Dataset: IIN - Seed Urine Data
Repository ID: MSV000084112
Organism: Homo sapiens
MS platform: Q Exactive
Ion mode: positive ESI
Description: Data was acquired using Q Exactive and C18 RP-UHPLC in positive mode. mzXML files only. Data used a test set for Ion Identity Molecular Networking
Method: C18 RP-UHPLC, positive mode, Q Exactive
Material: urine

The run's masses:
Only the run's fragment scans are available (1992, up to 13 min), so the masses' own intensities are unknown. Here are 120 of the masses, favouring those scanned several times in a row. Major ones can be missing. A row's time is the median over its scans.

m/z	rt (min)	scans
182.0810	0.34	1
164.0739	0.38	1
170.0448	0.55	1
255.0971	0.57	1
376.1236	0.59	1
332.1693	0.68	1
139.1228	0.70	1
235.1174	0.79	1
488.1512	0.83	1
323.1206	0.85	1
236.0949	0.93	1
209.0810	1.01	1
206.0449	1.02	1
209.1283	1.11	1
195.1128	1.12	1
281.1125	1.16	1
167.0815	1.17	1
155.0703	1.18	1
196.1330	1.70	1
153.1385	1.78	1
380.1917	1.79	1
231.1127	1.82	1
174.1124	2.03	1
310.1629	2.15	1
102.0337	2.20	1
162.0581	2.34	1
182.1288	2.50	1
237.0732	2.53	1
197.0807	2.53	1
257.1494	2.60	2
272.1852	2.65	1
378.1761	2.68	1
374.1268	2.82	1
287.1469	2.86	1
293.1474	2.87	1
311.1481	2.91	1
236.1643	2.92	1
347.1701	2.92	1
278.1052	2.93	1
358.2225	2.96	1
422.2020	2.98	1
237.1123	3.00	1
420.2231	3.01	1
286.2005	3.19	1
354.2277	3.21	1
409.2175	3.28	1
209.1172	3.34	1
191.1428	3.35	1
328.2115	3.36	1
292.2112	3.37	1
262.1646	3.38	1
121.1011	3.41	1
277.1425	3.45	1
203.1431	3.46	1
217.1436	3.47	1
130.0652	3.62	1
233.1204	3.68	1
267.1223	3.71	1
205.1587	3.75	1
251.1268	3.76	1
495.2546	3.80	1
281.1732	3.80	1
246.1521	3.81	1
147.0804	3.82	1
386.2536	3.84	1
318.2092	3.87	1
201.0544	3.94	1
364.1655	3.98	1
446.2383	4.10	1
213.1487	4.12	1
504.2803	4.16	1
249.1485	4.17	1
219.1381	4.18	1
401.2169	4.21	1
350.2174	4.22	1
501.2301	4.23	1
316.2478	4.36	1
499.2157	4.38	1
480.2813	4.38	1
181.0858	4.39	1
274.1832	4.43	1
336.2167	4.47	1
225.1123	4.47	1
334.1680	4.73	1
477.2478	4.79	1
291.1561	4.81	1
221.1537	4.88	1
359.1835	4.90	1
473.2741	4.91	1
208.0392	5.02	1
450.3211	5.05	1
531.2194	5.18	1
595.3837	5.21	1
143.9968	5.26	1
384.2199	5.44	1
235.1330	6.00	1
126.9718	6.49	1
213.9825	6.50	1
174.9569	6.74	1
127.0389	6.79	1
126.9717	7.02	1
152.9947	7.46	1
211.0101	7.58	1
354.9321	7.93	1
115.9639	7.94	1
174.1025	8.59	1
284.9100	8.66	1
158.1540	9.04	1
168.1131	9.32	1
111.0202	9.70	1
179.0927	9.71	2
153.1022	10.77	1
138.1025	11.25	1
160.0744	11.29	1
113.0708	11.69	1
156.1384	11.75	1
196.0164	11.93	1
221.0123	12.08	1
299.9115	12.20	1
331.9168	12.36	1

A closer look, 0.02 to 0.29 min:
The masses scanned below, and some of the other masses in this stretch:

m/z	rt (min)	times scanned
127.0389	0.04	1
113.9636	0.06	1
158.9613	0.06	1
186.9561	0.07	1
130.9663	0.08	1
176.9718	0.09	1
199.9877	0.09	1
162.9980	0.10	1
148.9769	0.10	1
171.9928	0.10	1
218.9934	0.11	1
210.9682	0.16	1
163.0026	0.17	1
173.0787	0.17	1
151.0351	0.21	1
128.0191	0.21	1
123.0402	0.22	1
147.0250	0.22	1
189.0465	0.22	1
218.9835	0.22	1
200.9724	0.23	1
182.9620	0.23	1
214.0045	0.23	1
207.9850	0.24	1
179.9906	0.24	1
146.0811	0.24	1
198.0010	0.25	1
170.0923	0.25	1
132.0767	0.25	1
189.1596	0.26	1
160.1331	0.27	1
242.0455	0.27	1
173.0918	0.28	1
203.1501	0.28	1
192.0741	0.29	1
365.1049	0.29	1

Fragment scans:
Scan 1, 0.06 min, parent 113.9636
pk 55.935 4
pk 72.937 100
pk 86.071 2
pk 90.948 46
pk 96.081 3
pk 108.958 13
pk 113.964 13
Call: Probably not a sample metabolite as such: iron adduct ion, FeC2H4NO+.

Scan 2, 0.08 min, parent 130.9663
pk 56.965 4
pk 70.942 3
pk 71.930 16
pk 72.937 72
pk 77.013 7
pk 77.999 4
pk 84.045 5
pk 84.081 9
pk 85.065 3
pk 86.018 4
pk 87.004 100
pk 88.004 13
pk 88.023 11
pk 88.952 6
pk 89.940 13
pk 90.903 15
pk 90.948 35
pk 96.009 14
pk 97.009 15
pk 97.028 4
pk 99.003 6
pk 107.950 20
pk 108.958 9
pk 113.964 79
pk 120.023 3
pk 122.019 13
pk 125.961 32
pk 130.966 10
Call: Probably not a sample metabolite as such: iron adduct ion, FeC2H5NO2+.

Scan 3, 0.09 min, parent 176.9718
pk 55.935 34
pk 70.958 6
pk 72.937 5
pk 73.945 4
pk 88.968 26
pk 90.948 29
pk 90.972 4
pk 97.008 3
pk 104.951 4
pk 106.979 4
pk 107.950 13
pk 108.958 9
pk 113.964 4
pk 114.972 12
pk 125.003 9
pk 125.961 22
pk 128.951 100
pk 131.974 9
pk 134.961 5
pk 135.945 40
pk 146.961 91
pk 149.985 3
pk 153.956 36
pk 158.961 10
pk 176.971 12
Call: Likely inorganic or metal-containing ion.

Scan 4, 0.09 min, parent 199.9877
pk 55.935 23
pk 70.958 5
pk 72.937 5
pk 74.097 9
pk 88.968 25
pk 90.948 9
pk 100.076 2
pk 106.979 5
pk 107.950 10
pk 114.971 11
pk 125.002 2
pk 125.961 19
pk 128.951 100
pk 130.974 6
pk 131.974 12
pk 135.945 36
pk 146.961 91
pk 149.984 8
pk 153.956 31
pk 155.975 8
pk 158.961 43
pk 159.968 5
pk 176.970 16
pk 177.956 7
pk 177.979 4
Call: Likely inorganic or metal-containing ion.

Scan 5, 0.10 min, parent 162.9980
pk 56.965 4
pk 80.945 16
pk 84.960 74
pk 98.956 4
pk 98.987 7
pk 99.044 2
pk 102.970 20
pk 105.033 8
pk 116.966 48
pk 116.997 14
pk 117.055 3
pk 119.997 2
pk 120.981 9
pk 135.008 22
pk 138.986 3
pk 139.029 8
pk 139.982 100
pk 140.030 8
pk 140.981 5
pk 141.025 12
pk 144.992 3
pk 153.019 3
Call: Likely inorganic or metal-containing ion. A better scan would help confirm this.

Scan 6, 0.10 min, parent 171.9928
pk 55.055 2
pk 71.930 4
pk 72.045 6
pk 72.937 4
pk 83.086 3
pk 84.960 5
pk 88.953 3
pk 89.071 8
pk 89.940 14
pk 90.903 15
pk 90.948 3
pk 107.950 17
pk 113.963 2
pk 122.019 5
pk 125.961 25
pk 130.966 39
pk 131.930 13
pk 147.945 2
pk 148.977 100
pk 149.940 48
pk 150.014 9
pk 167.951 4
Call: Likely inorganic or metal-containing ion.

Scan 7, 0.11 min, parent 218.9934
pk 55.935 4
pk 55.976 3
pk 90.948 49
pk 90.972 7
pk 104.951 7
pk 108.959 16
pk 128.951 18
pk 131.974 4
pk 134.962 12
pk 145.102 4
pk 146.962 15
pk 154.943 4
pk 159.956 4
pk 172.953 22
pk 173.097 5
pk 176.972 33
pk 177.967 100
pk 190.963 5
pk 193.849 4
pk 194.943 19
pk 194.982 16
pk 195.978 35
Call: Likely inorganic or metal-containing ion.

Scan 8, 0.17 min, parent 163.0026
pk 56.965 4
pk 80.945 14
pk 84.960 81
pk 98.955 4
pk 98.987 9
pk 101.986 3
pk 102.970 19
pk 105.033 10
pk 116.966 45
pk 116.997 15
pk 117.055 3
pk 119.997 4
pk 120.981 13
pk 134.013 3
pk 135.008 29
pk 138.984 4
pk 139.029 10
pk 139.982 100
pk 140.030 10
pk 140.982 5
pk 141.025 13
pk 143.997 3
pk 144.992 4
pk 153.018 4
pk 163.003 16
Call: Likely inorganic or metal-containing ion.

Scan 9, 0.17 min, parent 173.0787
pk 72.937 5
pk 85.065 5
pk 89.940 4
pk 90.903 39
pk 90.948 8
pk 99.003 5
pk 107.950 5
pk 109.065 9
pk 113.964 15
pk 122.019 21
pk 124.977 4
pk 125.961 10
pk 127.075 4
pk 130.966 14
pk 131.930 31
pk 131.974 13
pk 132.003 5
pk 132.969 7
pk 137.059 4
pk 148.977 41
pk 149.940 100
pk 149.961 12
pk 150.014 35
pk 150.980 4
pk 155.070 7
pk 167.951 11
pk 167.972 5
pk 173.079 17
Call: Tentative composition C6H14NaO4+. The call may need more than this one scan. Much of the strong signal is not assigned to this ion.

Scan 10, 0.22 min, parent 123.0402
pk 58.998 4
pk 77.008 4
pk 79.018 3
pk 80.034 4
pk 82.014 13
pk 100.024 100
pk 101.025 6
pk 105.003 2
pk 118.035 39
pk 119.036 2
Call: Probably not a sample metabolite as such: magnesium adduct ion, MgC4H7N2O+.

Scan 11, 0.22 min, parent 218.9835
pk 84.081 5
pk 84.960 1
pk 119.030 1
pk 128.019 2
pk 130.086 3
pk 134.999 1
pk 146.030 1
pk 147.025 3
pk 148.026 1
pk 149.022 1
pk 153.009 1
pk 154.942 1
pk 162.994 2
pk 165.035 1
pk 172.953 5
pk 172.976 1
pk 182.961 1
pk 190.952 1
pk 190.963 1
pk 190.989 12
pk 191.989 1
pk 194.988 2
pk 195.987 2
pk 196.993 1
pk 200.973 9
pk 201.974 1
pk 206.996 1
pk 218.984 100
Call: Tentative composition C7H4N2NaO3S+. The call may need more than this one scan.
Peak formulas, by exact mass: m/z 218.984 C7H4N2NaO3S+ precursor; m/z 190.989 C6H4N2NaO2S+; m/z 162.994 C5H4N2NaOS+; m/z 134.999 C4H4N2NaS+

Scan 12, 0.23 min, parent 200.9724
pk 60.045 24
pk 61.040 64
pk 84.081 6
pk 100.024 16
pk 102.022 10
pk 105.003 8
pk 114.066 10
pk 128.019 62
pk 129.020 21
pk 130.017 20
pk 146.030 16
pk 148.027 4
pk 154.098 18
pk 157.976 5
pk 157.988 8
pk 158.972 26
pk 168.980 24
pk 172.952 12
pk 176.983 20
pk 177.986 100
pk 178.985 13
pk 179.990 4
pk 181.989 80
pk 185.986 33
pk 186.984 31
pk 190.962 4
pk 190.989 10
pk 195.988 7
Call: No confident match or formula.

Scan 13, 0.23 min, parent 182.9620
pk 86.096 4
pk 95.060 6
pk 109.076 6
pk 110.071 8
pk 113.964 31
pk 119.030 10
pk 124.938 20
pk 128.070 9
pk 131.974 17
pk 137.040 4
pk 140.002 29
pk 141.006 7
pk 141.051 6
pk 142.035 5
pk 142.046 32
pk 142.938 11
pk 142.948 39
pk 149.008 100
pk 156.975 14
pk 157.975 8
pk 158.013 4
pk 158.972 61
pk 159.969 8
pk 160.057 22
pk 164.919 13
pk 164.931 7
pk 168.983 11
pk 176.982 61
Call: Unassigned.

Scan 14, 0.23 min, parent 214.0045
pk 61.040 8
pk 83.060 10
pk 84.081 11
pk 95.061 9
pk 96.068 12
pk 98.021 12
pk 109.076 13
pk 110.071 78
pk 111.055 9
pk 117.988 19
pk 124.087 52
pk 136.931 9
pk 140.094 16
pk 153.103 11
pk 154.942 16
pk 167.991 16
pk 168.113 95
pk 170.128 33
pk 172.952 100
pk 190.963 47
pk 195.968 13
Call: Unassigned.

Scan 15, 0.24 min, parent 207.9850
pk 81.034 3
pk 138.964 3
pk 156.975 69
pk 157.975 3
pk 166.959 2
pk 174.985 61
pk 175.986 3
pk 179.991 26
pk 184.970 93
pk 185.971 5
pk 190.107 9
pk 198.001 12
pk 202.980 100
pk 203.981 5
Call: Likely inorganic or metal-containing ion.

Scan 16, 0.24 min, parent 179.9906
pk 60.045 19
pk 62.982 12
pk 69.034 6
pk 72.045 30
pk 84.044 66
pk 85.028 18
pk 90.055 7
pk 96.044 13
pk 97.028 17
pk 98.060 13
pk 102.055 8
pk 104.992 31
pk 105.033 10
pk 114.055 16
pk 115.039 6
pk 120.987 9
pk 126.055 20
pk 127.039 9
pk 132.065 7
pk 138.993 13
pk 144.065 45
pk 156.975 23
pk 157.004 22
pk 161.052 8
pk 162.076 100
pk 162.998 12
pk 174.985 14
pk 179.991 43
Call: Unassigned.

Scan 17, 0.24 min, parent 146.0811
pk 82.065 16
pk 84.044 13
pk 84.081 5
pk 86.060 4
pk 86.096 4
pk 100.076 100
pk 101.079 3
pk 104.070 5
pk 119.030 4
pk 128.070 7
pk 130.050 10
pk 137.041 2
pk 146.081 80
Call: Likely formula C6H11NO3 ([M+H]+, ion C6H12NO3+). Likely class: Carboxylic acids and derivatives.
Chance of each structure for C6H11NO3 [M+H]+: CN1CC(O)CC1C(=O)O (11%); O=C(O)C1CCC(O)CN1 (3%); something else (86%)
Peak formulas, by exact mass: m/z 146.081 C6H12NO3+ precursor; m/z 130.050 C5H8NO3+; m/z 128.070 C6H10NO2+; m/z 104.070 C4H10NO2+; m/z 100.076 C5H10NO+; m/z 84.081 C5H10N+; m/z 84.044 C4H6NO+; m/z 82.065 C5H8N+

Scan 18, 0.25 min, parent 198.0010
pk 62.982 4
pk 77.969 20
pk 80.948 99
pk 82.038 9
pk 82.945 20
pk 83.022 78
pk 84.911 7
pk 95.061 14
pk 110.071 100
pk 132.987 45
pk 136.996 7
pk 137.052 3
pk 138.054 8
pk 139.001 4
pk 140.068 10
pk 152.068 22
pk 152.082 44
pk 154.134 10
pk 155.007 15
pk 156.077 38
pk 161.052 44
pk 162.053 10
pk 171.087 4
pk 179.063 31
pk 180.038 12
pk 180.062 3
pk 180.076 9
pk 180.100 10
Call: Not annotated.

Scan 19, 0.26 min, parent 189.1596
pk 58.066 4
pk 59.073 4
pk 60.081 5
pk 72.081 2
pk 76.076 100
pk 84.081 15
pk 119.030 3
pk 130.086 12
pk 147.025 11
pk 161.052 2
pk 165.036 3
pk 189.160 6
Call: Composition C9H21N2O2+; not identified further.
Peak formulas, by exact mass: m/z 189.160 C9H21N2O2+ precursor; m/z 130.086 C6H12NO2+; m/z 84.081 C5H10N+; m/z 76.076 C3H10NO+; m/z 60.081 C3H10N+

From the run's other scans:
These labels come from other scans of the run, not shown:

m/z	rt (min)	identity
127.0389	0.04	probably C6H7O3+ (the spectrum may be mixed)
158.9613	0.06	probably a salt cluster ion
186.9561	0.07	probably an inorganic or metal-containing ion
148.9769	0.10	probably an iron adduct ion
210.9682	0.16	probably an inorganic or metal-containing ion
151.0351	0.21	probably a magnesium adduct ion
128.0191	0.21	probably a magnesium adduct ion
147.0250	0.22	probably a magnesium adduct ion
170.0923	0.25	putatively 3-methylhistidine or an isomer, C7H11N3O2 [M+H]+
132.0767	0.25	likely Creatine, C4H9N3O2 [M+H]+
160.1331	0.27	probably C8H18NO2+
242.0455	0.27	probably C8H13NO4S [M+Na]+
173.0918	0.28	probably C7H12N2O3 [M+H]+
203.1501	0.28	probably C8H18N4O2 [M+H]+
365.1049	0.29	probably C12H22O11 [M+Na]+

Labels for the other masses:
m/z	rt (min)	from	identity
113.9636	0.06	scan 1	probably an iron adduct ion
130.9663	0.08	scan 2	probably an iron adduct ion
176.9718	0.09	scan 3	probably an inorganic or metal-containing ion
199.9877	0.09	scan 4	probably an inorganic or metal-containing ion
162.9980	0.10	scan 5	probably an inorganic or metal-containing ion
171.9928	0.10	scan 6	probably an inorganic or metal-containing ion
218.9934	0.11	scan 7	probably an inorganic or metal-containing ion
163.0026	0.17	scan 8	probably an inorganic or metal-containing ion
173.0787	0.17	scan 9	tentatively C6H14NaO4+ (the spectrum may be mixed)
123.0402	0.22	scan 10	probably a magnesium adduct ion
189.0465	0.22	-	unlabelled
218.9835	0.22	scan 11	tentatively C7H4N2NaO3S+
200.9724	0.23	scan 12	unlabelled
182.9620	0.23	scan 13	unlabelled
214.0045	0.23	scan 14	unlabelled
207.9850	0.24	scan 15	probably an inorganic or metal-containing ion
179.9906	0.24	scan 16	unlabelled
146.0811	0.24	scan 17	probably C6H11NO3 [M+H]+
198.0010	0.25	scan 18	unlabelled
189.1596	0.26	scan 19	C9H21N2O2+
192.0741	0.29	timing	probably [M+Na]+ of the molecule that gives 170.0923 (putatively 3-methylhistidine or an isomer)

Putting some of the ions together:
- At 0.25 min, 2 masses probably come from one molecule, putatively 3-methylhistidine or an isomer (C7H11N3O2): 170.0923 [M+H]+ and 192.0741 [M+Na]+.